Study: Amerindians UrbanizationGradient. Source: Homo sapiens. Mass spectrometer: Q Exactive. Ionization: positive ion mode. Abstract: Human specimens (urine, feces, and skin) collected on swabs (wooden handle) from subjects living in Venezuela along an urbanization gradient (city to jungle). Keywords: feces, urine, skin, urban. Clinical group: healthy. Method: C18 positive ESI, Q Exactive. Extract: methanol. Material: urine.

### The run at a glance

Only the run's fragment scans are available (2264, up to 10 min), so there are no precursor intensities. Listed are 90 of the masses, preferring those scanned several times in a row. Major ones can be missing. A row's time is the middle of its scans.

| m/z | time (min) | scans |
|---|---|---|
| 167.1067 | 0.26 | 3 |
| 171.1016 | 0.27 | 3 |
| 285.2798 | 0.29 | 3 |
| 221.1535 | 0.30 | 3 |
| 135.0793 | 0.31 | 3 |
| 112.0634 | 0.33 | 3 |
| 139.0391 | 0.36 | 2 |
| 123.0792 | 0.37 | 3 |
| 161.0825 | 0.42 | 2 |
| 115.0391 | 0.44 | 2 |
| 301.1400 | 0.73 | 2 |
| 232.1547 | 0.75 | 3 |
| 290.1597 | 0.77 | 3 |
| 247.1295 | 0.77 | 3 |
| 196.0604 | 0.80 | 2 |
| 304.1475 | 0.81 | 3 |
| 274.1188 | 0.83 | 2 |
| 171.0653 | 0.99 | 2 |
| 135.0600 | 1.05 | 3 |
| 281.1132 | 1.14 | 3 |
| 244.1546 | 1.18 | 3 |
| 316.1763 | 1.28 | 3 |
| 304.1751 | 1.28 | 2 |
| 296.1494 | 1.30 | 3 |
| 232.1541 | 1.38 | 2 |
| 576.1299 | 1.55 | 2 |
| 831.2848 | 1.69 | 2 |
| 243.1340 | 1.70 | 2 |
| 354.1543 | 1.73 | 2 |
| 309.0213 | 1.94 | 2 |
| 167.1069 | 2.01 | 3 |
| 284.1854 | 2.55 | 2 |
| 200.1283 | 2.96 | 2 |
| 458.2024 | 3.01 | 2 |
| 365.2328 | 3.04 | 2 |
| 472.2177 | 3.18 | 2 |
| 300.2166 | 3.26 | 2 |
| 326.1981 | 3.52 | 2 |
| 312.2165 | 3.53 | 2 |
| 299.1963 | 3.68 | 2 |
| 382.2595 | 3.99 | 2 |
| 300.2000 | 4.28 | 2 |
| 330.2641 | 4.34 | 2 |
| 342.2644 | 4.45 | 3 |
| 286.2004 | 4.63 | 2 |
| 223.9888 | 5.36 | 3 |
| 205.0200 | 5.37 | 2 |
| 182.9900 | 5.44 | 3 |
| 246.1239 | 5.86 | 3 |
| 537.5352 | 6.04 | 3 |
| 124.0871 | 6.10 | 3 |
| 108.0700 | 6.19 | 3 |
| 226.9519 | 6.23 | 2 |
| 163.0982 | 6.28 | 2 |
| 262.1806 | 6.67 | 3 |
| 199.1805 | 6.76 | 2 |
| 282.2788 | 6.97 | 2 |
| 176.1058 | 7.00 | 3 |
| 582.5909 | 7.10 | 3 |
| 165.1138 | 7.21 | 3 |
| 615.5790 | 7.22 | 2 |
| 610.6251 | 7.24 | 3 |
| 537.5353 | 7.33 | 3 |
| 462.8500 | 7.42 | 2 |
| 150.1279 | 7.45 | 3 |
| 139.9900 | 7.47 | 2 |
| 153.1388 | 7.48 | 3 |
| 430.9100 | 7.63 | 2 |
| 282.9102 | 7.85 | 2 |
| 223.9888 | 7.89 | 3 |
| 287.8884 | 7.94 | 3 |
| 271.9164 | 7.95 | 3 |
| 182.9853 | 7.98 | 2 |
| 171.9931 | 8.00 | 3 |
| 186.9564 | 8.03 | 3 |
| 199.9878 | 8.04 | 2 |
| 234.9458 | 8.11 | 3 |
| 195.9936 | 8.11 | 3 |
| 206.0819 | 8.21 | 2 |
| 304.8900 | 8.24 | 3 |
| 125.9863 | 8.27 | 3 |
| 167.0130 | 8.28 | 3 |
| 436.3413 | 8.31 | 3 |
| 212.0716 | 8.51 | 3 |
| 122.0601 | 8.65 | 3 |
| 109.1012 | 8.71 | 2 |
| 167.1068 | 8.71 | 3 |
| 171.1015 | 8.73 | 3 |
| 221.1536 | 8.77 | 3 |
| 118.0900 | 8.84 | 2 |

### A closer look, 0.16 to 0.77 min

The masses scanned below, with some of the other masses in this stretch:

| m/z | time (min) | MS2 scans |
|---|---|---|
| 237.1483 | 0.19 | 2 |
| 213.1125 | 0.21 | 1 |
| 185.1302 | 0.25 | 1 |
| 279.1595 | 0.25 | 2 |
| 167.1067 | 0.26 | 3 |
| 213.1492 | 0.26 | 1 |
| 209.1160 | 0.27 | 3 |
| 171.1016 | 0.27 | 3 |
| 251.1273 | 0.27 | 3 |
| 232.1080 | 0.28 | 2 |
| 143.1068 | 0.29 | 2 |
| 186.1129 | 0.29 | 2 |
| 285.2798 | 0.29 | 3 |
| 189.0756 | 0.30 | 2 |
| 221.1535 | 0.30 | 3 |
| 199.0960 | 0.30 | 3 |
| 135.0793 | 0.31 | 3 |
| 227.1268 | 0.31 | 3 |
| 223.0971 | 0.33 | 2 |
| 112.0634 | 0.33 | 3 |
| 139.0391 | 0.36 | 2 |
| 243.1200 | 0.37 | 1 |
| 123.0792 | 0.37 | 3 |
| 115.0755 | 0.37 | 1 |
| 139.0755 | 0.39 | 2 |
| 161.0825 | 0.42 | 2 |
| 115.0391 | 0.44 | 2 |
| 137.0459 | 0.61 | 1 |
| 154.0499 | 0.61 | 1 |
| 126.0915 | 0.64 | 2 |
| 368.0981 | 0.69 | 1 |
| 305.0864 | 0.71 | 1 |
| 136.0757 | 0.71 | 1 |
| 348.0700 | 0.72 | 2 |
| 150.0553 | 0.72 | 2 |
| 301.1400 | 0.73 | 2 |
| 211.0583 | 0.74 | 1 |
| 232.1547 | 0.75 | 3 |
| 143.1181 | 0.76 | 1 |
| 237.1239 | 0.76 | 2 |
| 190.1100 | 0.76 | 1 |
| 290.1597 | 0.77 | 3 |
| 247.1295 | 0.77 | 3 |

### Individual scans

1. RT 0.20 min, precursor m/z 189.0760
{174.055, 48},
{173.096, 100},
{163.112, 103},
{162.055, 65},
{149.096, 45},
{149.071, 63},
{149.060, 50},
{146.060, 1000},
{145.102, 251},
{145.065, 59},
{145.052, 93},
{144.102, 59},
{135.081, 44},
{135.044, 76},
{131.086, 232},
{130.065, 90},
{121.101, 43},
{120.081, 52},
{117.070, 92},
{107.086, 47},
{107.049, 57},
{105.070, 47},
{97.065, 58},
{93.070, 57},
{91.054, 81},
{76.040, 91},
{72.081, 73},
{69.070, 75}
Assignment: Fragments with one fitting formula: 120.081 C8H10N+, 69.070 C5H9+. No confident formula. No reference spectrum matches.

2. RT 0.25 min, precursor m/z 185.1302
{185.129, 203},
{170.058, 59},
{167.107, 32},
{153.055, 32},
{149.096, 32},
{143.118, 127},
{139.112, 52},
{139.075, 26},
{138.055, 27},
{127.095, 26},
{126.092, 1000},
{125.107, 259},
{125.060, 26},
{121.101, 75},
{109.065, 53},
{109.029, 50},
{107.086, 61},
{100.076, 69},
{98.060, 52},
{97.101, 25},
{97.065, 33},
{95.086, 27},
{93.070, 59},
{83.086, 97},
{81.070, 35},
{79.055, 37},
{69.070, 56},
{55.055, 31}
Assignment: Fragments with one fitting formula: 125.107 C7H13N2+, 121.101 C9H13+, 109.065 C7H9O+, 107.086 C8H11+, 93.070 C7H9+, 83.086 C6H11+, 69.070 C5H9+. No confident formula. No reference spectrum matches.

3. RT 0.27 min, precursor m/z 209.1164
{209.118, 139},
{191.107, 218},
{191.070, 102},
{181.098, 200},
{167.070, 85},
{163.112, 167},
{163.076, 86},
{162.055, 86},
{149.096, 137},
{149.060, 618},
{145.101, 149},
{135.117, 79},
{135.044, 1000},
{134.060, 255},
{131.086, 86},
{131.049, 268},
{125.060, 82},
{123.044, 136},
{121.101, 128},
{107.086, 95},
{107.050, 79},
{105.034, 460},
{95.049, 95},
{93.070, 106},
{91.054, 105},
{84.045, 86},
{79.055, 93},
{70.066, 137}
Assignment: Mass differences fit H2O to 191.107, CH2O2 to 163.112, C2H4O2 to 149.096, CH2O2 + H2O to 145.101. Fragments with one fitting formula: 163.112 C11H15O+, 145.101 C11H13+, 135.117 C10H15+, 131.086 C10H11+, 123.044 C7H7O2+, 121.101 C9H13+, 107.086 C8H11+, 107.050 C7H7O+, 93.070 C7H9+, 91.054 C7H7+, 79.055 C6H7+, 70.066 C4H8N+. No confident formula. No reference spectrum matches.

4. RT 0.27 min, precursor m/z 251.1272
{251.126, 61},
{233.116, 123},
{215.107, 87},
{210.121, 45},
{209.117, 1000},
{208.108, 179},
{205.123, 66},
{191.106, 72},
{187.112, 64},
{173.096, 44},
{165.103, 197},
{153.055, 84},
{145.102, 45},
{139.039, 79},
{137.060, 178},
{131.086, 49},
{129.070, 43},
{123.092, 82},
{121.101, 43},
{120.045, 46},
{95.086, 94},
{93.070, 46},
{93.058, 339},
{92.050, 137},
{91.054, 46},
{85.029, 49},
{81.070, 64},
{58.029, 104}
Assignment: Ion C14H19O4+, likely [M+H]+ of C14H18O4; structure open. This scan alone may not settle the call.
Assigned peaks:
- 251.126 precursor
- 233.116 C14H17O3+ (loss of H2O)
- 215.107 C14H15O2+ (loss of 2 H2O)
- 209.117 C12H17O3+ (loss of C2H2O)
- 205.123 C13H17O2+ (loss of CH2O2)
- 191.106 C12H15O2+ (loss of C2H4O2)
- 187.112 C13H15O+ (loss of CH2O2 + H2O)
- 173.096 C12H13O+ (loss of C2H6O3)
- 153.055 C8H9O3+ (loss of C6H10O)
- 145.102 C11H13+ (loss of C3H6O4)
- 139.039 C7H7O3+ (loss of C7H12O)
- 137.060 C8H9O2+ (loss of C6H10O2)
- 131.086 C10H11+ (loss of C4H8O4)
- 129.070 C10H9+ (loss of C4H10O4)
- 121.101 C9H13+ (loss of C5H6O4)
- 95.086 C7H11+ (loss of C7H8O4)
- 93.070 C7H9+ (loss of C7H10O4)
- 91.054 C7H7+ (loss of C7H12O4)
- 85.029 C4H5O2+ (loss of C10H14O2)
- 81.070 C6H9+ (loss of C8H10O4)

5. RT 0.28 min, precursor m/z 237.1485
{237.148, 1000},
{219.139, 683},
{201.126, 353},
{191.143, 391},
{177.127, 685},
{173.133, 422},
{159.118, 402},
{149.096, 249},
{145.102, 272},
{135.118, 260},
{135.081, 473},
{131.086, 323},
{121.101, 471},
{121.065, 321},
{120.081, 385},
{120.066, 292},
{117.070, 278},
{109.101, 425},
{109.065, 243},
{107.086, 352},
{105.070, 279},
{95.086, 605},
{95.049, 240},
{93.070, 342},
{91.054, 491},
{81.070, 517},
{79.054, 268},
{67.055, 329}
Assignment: Mass differences fit H2O to 219.139, CH2O2 to 191.143, C2H4O2 to 177.127, CH2O2 + H2O to 173.133. Fragments with one fitting formula: 173.133 C13H17+, 159.118 C12H15+, 145.102 C11H13+, 135.118 C10H15+, 135.081 C9H11O+, 131.086 C10H11+, 121.101 C9H13+, 117.070 C9H9+, 109.101 C8H13+, 107.086 C8H11+, 105.070 C8H9+, 95.086 C7H11+, 95.049 C6H7O+, 93.070 C7H9+, 91.054 C7H7+, 81.070 C6H9+, 79.054 C6H7+, 67.055 C5H7+. Often a marker: 91.054 (benzyl or tropylium); isomers are possible. No confident formula. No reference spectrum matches.

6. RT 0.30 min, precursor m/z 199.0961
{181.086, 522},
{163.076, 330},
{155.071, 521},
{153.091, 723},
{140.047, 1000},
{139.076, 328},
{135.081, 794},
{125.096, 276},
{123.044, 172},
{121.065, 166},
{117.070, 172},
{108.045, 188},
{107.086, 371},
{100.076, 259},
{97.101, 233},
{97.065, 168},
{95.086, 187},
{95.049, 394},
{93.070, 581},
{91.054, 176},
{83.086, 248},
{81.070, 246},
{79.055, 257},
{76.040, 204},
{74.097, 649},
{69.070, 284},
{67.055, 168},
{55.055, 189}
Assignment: Ion C10H15O4+, likely [M+H]+ of C10H14O4; structure open.
Assigned peaks:
- 181.086 C10H13O3+ (loss of H2O)
- 163.076 C10H11O2+ (loss of 2 H2O)
- 155.071 C8H11O3+ (loss of C2H4O)
- 153.091 C9H13O2+ (loss of CH2O2)
- 140.047 C7H8O3+•
- 139.076 C8H11O2+ (loss of C2H4O2)
- 135.081 C9H11O+ (loss of CH2O2 + H2O)
- 125.096 C8H13O+ (loss of C2H2O3)
- 123.044 C7H7O2+ (loss of C3H8O2)
- 121.065 C8H9O+ (loss of C2H6O3)
- 117.070 C9H9+
- 107.086 C8H11+ (loss of C2H4O4)
- 97.101 C7H13+ (loss of C3H2O4)
- 97.065 C6H9O+ (loss of C4H6O3)
- 95.086 C7H11+ (loss of C3H4O4)
- 95.049 C6H7O+ (loss of C4H8O3)
- 93.070 C7H9+ (loss of C3H6O4)
- 91.054 C7H7+ (loss of C3H8O4)
- 83.086 C6H11+ (loss of C4H4O4)
- 81.070 C6H9+ (loss of C4H6O4)
- 79.055 C6H7+ (loss of C4H8O4)
- 69.070 C5H9+ (loss of C5H6O4)
- 67.055 C5H7+ (loss of C5H8O4)
- 55.055 C4H7+ (loss of C6H8O4)

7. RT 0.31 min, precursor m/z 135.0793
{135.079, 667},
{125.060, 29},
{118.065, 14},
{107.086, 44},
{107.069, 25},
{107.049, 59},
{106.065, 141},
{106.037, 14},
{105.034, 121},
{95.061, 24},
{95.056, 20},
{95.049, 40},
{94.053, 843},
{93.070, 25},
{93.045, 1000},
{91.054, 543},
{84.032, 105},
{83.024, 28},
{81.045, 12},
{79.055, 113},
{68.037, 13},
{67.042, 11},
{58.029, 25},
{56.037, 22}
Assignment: Fragments with one fitting formula: 106.065 C7H8N+, 93.045 C5H5N2+, 91.054 C7H7+, 79.055 C6H7+. Often a marker: 91.054 (benzyl or tropylium); isomers are possible. No confident formula. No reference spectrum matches.

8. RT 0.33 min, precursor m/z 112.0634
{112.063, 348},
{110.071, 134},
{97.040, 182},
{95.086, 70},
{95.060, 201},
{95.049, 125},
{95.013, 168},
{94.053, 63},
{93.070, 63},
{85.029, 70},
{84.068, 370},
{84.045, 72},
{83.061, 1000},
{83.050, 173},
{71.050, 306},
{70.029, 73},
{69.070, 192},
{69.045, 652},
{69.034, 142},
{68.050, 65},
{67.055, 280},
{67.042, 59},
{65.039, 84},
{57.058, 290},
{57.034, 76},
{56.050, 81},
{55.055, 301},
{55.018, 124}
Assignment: Mass differences fit CO to 84.068. Fragments with one fitting formula: 97.040 C4H5N2O+, 95.060 C5H7N2+, 84.045 C4H6NO+, 83.061 C4H7N2+, 83.050 C5H7O+, 71.050 C4H7O+, 70.029 C3H4NO+, 69.045 C3H5N2+, 69.034 C4H5O+, 68.050 C4H6N+, 67.055 C5H7+, 65.039 C5H5+, 57.034 C3H5O+, 56.050 C3H6N+, 55.055 C4H7+, 55.018 C3H3O+. No confident formula. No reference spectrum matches.

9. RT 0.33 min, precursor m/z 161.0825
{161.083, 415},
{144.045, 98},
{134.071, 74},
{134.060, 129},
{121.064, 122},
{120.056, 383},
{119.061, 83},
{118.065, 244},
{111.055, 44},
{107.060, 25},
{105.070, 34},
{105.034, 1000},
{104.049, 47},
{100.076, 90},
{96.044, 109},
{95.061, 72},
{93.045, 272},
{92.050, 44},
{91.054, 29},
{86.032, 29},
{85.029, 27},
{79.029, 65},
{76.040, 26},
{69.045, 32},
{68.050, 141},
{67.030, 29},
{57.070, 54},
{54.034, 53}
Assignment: Ion formula probably C8H9N4+.

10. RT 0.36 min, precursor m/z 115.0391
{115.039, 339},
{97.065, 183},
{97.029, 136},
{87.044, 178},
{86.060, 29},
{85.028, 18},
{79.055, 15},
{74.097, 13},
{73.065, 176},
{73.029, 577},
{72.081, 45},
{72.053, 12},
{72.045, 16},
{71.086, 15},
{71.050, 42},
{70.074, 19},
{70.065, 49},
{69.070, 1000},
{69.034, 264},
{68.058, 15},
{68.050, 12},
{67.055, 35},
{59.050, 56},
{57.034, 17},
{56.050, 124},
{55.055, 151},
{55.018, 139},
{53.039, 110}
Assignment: Ion C5H7O3+, likely [M+H]+ of C5H6O3; structure open.
Possible structures for C5H6O3 [M+H]+ (probability):
- CC1=C(O)C(=O)CO1: 13%
- 2,3,4-Pentanetrione, CC(=O)C(=O)C(C)=O: 4%
- not listed: 83%
Assigned peaks:
- 115.039 precursor
- 97.029 C5H5O2+ (loss of H2O)
- 87.044 C4H7O2+ (loss of CO)
- 73.029 C3H5O2+ (loss of C2H2O)
- 71.050 C4H7O+ (loss of CO2)
- 69.034 C4H5O+ (loss of CH2O2)
- 59.050 C3H7O+ (loss of C2O2)
- 55.018 C3H3O+ (loss of C2H4O2)
- 53.039 C4H5+ (loss of CH2O3)

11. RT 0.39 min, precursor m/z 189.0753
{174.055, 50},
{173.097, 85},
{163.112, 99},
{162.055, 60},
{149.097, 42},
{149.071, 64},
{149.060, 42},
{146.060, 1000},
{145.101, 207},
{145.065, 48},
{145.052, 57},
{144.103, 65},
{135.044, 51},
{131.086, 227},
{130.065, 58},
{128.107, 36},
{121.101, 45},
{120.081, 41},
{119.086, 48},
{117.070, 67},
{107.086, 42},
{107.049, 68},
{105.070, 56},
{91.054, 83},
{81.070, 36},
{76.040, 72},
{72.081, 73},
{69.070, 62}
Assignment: Fragments with one fitting formula: 131.086 C10H11+, 105.070 C8H9+, 69.070 C5H9+. No confident formula. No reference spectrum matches.

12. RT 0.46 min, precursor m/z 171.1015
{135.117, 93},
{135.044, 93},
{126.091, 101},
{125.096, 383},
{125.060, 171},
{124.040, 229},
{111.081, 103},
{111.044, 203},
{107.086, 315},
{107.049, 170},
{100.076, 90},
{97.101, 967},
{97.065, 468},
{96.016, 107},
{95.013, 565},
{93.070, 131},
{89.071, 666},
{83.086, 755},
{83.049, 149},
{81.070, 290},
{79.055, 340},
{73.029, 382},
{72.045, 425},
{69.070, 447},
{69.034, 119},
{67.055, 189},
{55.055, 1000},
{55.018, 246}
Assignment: Ion formula C9H15O3+; adduct and structure open.
Possible structures (probability):
- Azelaic acid, O=C(O)CCCCCCCC(=O)O as [M+H-H2O]+: 23%
- 3-pentan-3-yloxolane-2,5-dione, CCC(CC)C1CC(=O)OC1=O as [M+H]+: 4%
- not listed: 73%
Assigned peaks:
- 125.096 C8H13O+ (loss of CH2O2)
- 125.060 C7H9O2+ (loss of C2H6O)
- 111.081 C7H11O+ (loss of C2H4O2)
- 111.044 C6H7O2+ (loss of C3H8O)
- 107.086 C8H11+ (loss of CH2O2 + H2O)
- 107.049 C7H7O+
- 97.101 C7H13+ (loss of C2H2O3)
- 97.065 C6H9O+ (loss of C3H6O2)
- 93.070 C7H9+ (loss of C2H6O3)
- 83.086 C6H11+ (loss of C3H4O3)
- 83.049 C5H7O+ (loss of C4H8O2)
- 81.070 C6H9+ (loss of C3H6O3)
- 79.055 C6H7+ (loss of C3H8O3)
- 73.029 C3H5O2+ (loss of C6H10O)
- 69.070 C5H9+ (loss of C4H6O3)
- 69.034 C4H5O+ (loss of C5H10O2)
- 67.055 C5H7+ (loss of C4H8O3)
- 55.055 C4H7+ (loss of C5H8O3)
- 55.018 C3H3O+ (loss of C6H12O2)

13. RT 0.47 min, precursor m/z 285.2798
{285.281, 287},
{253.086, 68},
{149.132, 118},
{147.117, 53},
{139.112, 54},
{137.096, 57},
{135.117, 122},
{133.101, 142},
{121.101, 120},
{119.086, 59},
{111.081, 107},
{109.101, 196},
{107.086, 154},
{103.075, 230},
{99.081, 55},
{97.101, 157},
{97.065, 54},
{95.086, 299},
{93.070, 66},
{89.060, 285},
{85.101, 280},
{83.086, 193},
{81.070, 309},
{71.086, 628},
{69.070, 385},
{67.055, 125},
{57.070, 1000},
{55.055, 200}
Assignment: [M+H]+ of C18H36O2; probably stearic acid, CCCCCCCCCCCCCCCCCC(=O)O or a near isomer. Likely class: Fatty Acyls.
Possible structures for C18H36O2 [M+H]+ (probability):
- stearic acid, CCCCCCCCCCCCCCCCCC(=O)O: 27%
- ethyl hexadecanoate, CCCCCCCCCCCCCCCC(=O)OCC: 6%
- not listed: 67%
Assigned peaks:
- 285.281 precursor
- 149.132 C11H17+
- 139.112 C9H15O+
- 135.117 C10H15+
- 121.101 C9H13+
- 111.081 C7H11O+
- 109.101 C8H13+
- 107.086 C8H11+
- 103.075 C5H11O2+ (loss of C13H26)
- 99.081 C6H11O+ (loss of C12H26O)
- 97.101 C7H13+ (loss of C11H24O2)
- 97.065 C6H9O+
- 95.086 C7H11+
- 93.070 C7H9+
- 85.101 C6H13+
- 83.086 C6H11+
- 81.070 C6H9+
- 71.086 C5H11+
- 69.070 C5H9+
- 67.055 C5H7+
- 57.070 C4H9+
- 55.055 C4H7+

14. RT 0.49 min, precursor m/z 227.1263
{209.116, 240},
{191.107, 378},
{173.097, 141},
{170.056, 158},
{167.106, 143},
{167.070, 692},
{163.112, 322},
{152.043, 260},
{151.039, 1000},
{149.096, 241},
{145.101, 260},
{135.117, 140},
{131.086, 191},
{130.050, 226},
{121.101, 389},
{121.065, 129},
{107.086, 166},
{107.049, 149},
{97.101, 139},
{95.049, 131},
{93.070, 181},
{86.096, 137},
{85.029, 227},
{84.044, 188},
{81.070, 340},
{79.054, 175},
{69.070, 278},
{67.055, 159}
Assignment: Mass differences fit H2O to 209.116, C2H4O2 to 167.106. Fragments with one fitting formula: 149.096 C10H13O+, 135.117 C10H15+, 121.101 C9H13+, 107.086 C8H11+, 97.101 C7H13+, 93.070 C7H9+, 86.096 C5H12N+, 85.029 C4H5O2+, 81.070 C6H9+, 79.054 C6H7+, 69.070 C5H9+, 67.055 C5H7+. No confident formula. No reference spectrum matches.

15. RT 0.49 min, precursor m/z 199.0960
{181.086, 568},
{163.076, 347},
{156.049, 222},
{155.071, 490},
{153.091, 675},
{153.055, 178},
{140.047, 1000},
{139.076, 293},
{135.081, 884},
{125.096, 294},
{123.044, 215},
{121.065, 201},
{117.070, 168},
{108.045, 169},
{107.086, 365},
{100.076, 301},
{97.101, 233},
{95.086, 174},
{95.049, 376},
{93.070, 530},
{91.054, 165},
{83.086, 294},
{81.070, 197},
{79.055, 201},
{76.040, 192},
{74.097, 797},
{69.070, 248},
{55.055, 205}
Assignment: Ion C10H15O4+, likely [M+H]+ of C10H14O4; structure open.
Assigned peaks:
- 181.086 C10H13O3+ (loss of H2O)
- 163.076 C10H11O2+ (loss of 2 H2O)
- 155.071 C8H11O3+ (loss of C2H4O)
- 153.091 C9H13O2+ (loss of CH2O2)
- 153.055 C8H9O3+ (loss of C2H6O)
- 140.047 C7H8O3+•
- 139.076 C8H11O2+ (loss of C2H4O2)
- 135.081 C9H11O+ (loss of CH2O2 + H2O)
- 125.096 C8H13O+ (loss of C2H2O3)
- 123.044 C7H7O2+ (loss of C3H8O2)
- 121.065 C8H9O+ (loss of C2H6O3)
- 117.070 C9H9+
- 107.086 C8H11+ (loss of C2H4O4)
- 97.101 C7H13+ (loss of C3H2O4)
- 95.086 C7H11+ (loss of C3H4O4)
- 95.049 C6H7O+ (loss of C4H8O3)
- 93.070 C7H9+ (loss of C3H6O4)
- 91.054 C7H7+ (loss of C3H8O4)
- 83.086 C6H11+ (loss of C4H4O4)
- 81.070 C6H9+ (loss of C4H6O4)
- 79.055 C6H7+ (loss of C4H8O4)
- 69.070 C5H9+ (loss of C5H6O4)
- 55.055 C4H7+ (loss of C6H8O4)

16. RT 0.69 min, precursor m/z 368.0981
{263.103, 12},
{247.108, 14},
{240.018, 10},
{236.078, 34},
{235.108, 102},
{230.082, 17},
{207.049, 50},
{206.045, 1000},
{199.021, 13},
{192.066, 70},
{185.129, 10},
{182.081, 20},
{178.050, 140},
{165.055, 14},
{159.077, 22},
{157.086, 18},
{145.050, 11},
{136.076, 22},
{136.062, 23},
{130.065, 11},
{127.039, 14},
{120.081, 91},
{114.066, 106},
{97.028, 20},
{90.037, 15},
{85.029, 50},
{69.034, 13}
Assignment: Ion C16H18NO9+, likely [M+H]+ of C16H17NO9; structure open.
Assigned peaks:
- 206.045 C10H8NO4+ (loss of C6H10O5)
- 192.066 C10H10NO3+ (loss of C6H8O6)
- 178.050 C9H8NO3+ (loss of C7H10O6)
- 120.081 C8H10N+
- 85.029 C4H5O2+

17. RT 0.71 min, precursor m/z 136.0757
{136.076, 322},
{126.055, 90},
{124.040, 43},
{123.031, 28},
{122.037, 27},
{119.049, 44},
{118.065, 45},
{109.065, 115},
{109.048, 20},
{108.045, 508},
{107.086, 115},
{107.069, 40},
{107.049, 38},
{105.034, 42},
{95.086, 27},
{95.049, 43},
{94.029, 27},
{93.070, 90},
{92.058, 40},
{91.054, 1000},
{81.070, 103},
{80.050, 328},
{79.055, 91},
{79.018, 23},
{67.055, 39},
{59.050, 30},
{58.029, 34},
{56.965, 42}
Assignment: Ion formula C8H10NO+; adduct and structure open. This scan alone may not settle the call.
Assigned peaks:
- 136.076 precursor
- 119.049 C8H7O+ (loss of NH3)
- 118.065 C8H8N+ (loss of H2O)
- 109.065 C7H9O+ (loss of HCN)
- 108.045 C6H6NO+ (loss of C2H4)
- 105.034 C7H5O+ (loss of CH5N)
- 95.049 C6H7O+ (loss of C2H3N)
- 93.070 C7H9+ (loss of HNCO)
- 91.054 C7H7+ (loss of CH3NO)
- 81.070 C6H9+ (loss of C2HNO)
- 80.050 C5H6N+ (loss of C3H4O)
- 79.055 C6H7+ (loss of C2H3NO)

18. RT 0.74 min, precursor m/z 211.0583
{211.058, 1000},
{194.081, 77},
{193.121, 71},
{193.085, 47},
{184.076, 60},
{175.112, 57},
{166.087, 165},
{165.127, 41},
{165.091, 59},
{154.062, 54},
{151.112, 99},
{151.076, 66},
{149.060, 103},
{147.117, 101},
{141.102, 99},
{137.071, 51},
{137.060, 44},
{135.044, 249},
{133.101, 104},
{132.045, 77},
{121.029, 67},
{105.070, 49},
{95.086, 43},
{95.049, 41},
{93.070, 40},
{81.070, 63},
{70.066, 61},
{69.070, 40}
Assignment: Fragments with one fitting formula: 95.049 C6H7O+, 93.070 C7H9+, 81.070 C6H9+, 69.070 C5H9+. No confident formula. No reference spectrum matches.

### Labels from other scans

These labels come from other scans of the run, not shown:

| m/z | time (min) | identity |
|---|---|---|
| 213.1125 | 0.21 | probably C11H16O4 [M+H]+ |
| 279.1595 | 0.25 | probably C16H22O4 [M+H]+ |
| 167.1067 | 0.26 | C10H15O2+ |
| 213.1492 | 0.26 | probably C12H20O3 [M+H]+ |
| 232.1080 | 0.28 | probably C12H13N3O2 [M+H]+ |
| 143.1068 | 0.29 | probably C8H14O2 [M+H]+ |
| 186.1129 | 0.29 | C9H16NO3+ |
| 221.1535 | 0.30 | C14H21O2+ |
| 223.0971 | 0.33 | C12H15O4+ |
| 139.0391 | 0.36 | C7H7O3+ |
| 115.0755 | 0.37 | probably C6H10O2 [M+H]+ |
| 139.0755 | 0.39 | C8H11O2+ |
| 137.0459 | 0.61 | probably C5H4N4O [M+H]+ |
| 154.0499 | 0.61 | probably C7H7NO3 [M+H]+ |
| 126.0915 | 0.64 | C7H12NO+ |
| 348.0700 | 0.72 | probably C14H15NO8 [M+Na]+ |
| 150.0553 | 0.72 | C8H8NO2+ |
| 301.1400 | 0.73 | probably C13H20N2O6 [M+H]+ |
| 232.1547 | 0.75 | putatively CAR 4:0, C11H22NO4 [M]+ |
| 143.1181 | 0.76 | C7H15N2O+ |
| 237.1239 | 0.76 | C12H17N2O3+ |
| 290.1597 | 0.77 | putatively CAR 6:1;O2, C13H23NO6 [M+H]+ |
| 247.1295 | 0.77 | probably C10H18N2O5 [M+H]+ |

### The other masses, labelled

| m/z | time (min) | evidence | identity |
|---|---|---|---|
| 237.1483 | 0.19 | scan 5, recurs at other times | unlabelled (perhaps background, or a peak's tail) |
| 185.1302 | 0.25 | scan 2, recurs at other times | unlabelled (perhaps background, or a peak's tail) |
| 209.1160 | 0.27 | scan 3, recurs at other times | unlabelled (perhaps background, or a peak's tail) |
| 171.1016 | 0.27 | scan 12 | C9H15O3+ |
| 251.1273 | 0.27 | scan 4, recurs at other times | probably C14H18O4 [M+H]+ (perhaps background, or a peak's tail) |
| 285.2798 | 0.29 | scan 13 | likely stearic acid or an isomer, C18H36O2 [M+H]+ |
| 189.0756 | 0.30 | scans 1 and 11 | unlabelled |
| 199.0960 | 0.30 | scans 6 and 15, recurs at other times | probably C10H14O4 [M+H]+ (perhaps background, or a peak's tail) |
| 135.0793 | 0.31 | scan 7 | unlabelled |
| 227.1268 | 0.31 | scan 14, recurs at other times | unlabelled (perhaps background, or a peak's tail) |
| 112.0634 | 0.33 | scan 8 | unlabelled |
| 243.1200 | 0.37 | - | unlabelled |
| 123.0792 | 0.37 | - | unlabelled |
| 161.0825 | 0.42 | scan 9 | tentatively C8H9N4+ |
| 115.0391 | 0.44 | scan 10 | probably C5H6O3 [M+H]+ |
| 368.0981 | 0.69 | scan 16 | probably C16H17NO9 [M+H]+ |
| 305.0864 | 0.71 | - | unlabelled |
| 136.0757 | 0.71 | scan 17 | probably C8H10NO+ |
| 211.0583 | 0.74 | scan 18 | unlabelled |
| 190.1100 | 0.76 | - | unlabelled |